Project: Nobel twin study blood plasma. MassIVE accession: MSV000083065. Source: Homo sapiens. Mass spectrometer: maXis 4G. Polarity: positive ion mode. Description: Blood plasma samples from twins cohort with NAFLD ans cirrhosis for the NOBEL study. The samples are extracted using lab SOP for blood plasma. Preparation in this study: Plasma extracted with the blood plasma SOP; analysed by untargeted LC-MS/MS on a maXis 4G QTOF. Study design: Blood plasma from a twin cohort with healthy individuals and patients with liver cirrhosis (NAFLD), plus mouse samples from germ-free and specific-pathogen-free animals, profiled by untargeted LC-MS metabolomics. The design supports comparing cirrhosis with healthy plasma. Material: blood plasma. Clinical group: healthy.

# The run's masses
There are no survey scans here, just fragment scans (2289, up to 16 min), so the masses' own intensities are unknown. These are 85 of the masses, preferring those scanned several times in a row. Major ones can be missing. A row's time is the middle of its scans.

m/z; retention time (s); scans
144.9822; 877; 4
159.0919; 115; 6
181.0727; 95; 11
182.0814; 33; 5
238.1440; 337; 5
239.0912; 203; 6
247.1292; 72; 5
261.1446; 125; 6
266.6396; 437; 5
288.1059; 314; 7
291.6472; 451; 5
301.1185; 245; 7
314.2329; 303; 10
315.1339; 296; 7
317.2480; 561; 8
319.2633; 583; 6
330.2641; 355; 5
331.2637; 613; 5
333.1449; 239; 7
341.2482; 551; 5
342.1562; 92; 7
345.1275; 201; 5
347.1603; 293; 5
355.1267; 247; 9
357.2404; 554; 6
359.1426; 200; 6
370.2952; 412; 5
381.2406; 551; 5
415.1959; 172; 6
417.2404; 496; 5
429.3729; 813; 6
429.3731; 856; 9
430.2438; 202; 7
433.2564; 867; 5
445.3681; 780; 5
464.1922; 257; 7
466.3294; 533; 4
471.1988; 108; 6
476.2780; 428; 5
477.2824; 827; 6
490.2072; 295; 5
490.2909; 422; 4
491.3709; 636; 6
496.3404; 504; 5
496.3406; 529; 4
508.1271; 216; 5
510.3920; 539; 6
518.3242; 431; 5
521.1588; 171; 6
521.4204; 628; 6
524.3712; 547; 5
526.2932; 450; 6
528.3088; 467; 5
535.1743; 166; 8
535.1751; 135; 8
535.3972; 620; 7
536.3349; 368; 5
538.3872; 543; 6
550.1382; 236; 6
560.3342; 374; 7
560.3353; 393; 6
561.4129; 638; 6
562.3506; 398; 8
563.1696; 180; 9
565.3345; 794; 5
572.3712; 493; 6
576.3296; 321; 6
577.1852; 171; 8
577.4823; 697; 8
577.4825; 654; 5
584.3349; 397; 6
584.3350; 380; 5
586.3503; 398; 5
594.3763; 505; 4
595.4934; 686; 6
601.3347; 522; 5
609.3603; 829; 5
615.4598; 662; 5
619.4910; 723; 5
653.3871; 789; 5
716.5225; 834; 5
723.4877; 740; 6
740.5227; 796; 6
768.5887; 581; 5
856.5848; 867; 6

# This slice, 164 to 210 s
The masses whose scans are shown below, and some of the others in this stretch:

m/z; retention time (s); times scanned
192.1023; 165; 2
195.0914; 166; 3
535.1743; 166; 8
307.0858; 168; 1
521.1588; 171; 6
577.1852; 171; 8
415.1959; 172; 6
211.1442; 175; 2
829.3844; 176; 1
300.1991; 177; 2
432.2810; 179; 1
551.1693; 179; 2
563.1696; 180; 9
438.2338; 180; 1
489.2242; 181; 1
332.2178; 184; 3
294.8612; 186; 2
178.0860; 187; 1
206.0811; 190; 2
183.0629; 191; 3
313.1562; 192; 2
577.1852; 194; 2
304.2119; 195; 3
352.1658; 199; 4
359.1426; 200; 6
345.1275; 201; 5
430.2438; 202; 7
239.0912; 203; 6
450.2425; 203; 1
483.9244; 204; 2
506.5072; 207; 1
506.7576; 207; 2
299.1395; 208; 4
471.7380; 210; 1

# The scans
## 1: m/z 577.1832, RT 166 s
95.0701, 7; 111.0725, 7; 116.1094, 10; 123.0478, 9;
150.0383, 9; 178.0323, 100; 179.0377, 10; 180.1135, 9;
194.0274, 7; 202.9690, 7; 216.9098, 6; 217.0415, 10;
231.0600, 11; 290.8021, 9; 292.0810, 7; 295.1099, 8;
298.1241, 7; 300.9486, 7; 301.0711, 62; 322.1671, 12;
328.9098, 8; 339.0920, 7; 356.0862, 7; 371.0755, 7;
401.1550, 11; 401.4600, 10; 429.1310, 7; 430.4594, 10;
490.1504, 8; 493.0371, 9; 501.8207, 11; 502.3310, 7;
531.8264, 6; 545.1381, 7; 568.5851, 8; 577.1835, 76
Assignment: Tentative composition C27H33N2O10S+. This scan alone may not settle the call.
Possible structures for C27H32N2O10S [M+H]+ (probability): CC(=O)OC1C(=O)N(CCN(C)C)c2ccccc2SC1c1ccc(OC2OC(C(=O)O)C(O)C(O)C2O)cc1 (in silico) 0.13; something else 0.87
Peak assignments: 577.1835: C27H33N2O10S+ precursor; 490.1504: C27H24NO8+; 401.1550: C17H25N2O9+; 295.1099: C14H19N2O3S+; 292.0810: C14H14NO6+; 194.0274: C9H8NO2S+; 178.0323: C9H8NOS+; 123.0478: C4H11O2S+

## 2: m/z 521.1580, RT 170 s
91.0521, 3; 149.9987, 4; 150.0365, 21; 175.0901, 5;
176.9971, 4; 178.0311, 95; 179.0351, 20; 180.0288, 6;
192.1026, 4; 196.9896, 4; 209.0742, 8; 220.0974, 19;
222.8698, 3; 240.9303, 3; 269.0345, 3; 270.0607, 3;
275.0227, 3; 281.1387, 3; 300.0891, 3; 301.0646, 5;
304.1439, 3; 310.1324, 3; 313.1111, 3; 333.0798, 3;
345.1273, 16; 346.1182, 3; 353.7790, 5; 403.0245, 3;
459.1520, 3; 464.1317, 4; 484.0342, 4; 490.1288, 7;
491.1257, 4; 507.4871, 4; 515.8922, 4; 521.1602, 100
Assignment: Ion formula C24H29N2O9S+; adduct and structure open. This scan alone may not settle the call.

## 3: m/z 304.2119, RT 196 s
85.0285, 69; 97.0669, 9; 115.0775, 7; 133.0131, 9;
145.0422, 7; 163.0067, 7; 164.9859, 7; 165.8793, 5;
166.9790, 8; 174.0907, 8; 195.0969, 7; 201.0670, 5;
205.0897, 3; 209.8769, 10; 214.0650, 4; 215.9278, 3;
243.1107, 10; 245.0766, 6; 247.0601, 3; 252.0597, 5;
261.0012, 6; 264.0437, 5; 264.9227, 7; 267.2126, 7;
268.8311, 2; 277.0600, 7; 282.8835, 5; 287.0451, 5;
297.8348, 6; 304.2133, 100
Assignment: Ion formula C15H30NO5+; adduct and structure open. This scan alone may not settle the call.

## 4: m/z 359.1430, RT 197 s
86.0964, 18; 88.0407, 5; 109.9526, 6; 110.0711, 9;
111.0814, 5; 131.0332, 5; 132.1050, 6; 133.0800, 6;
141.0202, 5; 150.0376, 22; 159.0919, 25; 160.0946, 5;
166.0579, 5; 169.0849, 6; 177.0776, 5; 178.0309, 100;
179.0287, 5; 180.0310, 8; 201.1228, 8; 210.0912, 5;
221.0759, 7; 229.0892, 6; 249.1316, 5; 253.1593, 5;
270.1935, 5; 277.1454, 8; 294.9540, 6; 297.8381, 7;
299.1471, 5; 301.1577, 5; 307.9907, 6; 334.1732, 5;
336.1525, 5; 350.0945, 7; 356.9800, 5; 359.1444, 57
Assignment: Tentative composition C19H23N2O3S+. This scan alone may not settle the call.

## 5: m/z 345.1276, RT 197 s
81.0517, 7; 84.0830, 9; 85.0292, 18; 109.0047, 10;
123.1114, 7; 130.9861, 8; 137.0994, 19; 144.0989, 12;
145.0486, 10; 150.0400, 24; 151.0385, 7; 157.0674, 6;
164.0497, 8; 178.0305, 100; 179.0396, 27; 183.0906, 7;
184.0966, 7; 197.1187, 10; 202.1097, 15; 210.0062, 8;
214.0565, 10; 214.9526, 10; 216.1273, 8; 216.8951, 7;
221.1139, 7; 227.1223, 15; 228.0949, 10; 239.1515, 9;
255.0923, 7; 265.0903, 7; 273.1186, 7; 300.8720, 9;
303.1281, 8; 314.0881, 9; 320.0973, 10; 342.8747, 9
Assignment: Tentative composition C18H21N2O3S+. This scan alone may not settle the call.

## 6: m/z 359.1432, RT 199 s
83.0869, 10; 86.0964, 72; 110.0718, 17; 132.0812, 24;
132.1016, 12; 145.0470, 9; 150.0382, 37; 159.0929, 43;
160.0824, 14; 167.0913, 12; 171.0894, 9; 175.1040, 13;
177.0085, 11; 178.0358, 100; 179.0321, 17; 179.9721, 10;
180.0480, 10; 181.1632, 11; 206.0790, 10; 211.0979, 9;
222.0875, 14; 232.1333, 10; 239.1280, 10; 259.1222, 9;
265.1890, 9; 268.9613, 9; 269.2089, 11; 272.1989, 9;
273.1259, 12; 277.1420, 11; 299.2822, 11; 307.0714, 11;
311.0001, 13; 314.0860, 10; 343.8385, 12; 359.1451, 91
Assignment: Losses from the precursor: C2H7N to 314.0860. Fragments with one fitting formula: 132.1016 C6H14NO2+, 132.0812 C9H10N+, 86.0964 C5H12N+. Often a marker: 86.0964 (leucine or isoleucine immonium); isomers are possible. Formula: undetermined. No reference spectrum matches.

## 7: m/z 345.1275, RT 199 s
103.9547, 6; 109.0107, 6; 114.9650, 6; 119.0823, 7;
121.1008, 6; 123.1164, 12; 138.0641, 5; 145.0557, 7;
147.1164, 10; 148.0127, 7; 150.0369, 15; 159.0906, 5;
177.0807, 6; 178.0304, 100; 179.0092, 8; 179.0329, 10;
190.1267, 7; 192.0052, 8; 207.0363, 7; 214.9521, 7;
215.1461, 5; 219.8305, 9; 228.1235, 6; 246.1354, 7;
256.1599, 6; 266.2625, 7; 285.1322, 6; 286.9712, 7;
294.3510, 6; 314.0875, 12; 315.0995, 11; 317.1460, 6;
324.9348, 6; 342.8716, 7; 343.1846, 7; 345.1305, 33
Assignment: Ion formula C18H21N2O3S+; adduct and structure open. This scan alone may not settle the call.

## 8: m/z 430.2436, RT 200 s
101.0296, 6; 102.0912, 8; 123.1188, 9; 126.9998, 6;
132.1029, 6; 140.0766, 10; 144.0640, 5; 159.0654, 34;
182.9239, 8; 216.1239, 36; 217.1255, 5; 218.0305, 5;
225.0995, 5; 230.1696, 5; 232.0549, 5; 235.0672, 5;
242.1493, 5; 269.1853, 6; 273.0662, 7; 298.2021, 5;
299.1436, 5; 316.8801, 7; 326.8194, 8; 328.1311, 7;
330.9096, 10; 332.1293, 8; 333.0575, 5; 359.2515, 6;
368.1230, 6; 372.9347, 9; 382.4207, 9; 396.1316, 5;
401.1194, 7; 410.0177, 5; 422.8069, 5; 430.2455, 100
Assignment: Tentative composition C21H36NO8+.

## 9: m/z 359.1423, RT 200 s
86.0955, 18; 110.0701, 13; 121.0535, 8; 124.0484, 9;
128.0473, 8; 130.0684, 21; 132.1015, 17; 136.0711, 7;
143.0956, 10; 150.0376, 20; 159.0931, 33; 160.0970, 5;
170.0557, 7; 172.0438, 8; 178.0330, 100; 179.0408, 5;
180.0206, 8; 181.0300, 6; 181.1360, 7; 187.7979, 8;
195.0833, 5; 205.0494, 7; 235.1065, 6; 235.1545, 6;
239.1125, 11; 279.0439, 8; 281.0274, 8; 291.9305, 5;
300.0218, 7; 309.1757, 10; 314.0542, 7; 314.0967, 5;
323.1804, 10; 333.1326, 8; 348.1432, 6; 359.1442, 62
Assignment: Ion C19H23N2O3S+, likely [M+H]+ of C19H22N2O3S; structure open.
Possible structures for C19H22N2O3S [M+H]+ (probability): CNCCN1C(=O)C(O)C(c2ccc(OC)cc2)Sc2ccccc21 0.32; Deacetyl-O-demethyldiltiazem, CN(C)CCN1C(=O)C(O)C(c2ccc(O)cc2)Sc2ccccc21 0.09; something else 0.59
Peak assignments: 359.1442: C19H23N2O3S+ precursor; 195.0833: C11H15OS+; 178.0330: C9H8NOS+; 150.0376: C8H8NS+; 132.1015: C6H14NO2+; 130.0684: C6H12NS+; 86.0955: C5H12N+

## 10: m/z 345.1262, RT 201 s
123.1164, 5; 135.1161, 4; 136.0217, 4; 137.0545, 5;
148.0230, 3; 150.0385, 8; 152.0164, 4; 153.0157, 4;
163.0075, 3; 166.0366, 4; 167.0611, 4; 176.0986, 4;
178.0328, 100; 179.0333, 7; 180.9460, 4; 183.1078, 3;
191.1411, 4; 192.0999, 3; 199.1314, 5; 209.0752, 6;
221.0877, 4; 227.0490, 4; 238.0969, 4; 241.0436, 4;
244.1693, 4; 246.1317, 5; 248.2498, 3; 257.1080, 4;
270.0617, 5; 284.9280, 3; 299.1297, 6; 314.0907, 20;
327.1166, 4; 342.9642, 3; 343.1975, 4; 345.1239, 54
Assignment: Fragments with one fitting formula: 123.1164 C9H15+. Formula candidates: C18H21N2O3S+ 0.24. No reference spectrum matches.

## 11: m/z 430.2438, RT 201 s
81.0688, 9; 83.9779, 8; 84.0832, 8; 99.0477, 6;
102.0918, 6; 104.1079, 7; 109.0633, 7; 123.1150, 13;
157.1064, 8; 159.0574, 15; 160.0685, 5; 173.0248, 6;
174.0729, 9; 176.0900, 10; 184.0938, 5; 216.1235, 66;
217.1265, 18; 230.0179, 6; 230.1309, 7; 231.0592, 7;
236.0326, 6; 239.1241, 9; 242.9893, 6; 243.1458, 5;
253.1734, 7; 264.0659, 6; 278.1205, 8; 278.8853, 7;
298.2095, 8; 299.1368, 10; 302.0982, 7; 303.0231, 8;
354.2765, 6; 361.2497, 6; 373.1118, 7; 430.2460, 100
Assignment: Tentative composition C21H36NO8+. This scan alone may not settle the call.

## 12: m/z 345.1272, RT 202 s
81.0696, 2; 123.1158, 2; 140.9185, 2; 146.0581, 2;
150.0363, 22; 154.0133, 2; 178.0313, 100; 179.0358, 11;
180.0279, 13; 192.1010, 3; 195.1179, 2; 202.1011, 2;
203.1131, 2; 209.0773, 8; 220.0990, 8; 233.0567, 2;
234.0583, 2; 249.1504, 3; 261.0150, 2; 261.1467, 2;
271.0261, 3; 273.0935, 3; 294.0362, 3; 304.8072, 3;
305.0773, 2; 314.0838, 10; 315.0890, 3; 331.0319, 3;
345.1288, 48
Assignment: [M+H]+ of C18H20N2O3S, probably CNCCN1C(=O)C(O)C(c2ccc(O)cc2)Sc2ccccc21.
Possible structures for C18H20N2O3S [M+H]+ (probability): CNCCN1C(=O)C(O)C(c2ccc(O)cc2)Sc2ccccc21 0.75; something else 0.25
Peak assignments: 345.1288: C18H21N2O3S+ precursor; 314.0838: C17H16NO3S+ loss of CH5N; 178.0313: C9H8NOS+; 150.0363: C8H8NS+

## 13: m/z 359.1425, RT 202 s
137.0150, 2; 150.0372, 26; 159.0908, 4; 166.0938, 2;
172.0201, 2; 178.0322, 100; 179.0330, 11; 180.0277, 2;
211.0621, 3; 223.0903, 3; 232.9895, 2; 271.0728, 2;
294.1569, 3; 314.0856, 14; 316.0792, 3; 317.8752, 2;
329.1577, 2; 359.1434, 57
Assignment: Ion C19H23N2O3S+, likely [M+H]+ of C19H22N2O3S; structure open. This scan alone may not settle the call.
Possible structures for C19H22N2O3S [M+H]+ (probability): CNCCN1C(=O)C(O)C(c2ccc(OC)cc2)Sc2ccccc21 0.40; Deacetyl-O-demethyldiltiazem, CN(C)CCN1C(=O)C(O)C(c2ccc(O)cc2)Sc2ccccc21 0.20; something else 0.40
Peak assignments: 359.1434: C19H23N2O3S+ precursor; 314.0856: C17H16NO3S+ loss of C2H7N; 178.0322: C9H8NOS+; 150.0372: C8H8NS+

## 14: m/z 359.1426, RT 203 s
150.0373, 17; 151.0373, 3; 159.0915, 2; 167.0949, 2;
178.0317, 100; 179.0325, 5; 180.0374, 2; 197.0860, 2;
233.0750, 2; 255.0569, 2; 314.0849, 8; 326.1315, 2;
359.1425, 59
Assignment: Ion C19H23N2O3S+, likely [M+H]+ of C19H22N2O3S; structure open.
Possible structures for C19H22N2O3S [M+H]+ (probability): CNCCN1C(=O)C(O)C(c2ccc(OC)cc2)Sc2ccccc21 0.30; Deacetyl-O-demethyldiltiazem, CN(C)CCN1C(=O)C(O)C(c2ccc(O)cc2)Sc2ccccc21 0.24; something else 0.46
Peak assignments: 359.1425: C19H23N2O3S+ precursor; 314.0849: C17H16NO3S+ loss of C2H7N; 178.0317: C9H8NOS+; 150.0373: C8H8NS+

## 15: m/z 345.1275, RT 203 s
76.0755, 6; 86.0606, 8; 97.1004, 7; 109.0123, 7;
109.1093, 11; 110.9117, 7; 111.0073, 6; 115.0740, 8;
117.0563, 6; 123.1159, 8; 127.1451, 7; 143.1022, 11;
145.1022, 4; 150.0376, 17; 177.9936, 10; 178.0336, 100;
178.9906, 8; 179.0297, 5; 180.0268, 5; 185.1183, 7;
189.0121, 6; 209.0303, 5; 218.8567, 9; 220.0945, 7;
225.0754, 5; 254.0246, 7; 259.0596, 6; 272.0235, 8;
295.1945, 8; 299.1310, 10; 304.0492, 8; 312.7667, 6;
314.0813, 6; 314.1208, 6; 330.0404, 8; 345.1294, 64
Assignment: Fragments with one fitting formula: 111.0073 C5H3O3+, 86.0606 C4H8NO+, 76.0755 C3H10NO+. Formula: undetermined. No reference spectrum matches.

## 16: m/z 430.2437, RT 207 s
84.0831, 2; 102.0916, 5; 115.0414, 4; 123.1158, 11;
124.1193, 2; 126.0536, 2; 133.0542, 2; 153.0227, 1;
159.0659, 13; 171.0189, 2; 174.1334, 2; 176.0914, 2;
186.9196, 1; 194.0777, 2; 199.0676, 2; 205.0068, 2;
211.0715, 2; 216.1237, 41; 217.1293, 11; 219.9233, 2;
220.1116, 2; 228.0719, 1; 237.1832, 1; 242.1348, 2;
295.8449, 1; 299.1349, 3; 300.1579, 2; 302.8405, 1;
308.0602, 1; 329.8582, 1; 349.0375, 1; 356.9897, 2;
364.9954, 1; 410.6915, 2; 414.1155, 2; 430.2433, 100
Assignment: Tentative composition C21H36NO8+. This scan alone may not settle the call.
Peak assignments: 430.2433: C21H36NO8+ precursor; 216.1237: C10H18NO4+; 176.0914: C7H14NO4+; 159.0659: C7H11O4+; 123.1158: C9H15+; 102.0916: C5H12NO+

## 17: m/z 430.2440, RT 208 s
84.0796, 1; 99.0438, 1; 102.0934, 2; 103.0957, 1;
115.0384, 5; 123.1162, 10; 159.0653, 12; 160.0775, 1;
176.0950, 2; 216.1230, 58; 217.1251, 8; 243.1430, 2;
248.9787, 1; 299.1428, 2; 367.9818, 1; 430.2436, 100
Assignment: Tentative composition C21H36NO8+. This scan alone may not settle the call.
Peak assignments: 430.2436: C21H36NO8+ precursor; 216.1230: C10H18NO4+; 159.0653: C7H11O4+; 123.1162: C9H15+; 115.0384: C5H7O3+

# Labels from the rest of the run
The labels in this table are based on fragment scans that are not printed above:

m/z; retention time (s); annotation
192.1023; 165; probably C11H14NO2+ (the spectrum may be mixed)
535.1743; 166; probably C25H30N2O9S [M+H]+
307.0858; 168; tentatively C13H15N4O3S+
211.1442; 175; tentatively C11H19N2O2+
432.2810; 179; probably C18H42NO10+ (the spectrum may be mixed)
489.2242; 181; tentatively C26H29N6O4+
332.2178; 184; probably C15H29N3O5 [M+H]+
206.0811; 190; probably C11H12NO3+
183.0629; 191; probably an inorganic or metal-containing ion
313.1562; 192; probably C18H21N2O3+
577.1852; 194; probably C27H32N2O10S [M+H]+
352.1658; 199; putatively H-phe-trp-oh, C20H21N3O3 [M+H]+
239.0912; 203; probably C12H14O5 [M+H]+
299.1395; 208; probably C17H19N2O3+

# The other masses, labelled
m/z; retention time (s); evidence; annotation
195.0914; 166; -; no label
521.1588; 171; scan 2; probably C24H29N2O9S+
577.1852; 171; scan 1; tentatively C27H33N2O10S+
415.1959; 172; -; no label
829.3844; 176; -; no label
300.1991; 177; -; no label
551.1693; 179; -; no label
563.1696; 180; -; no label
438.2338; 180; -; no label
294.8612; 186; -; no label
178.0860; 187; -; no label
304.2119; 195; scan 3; probably C15H30NO5+
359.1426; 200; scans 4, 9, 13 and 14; probably C19H22N2O3S [M+H]+
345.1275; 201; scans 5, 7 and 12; likely CNCCN1C(=O)C(O)C(c2ccc(O)cc2)Sc2ccccc21, C18H20N2O3S [M+H]+
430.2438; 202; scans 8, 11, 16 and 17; tentatively C21H36NO8+
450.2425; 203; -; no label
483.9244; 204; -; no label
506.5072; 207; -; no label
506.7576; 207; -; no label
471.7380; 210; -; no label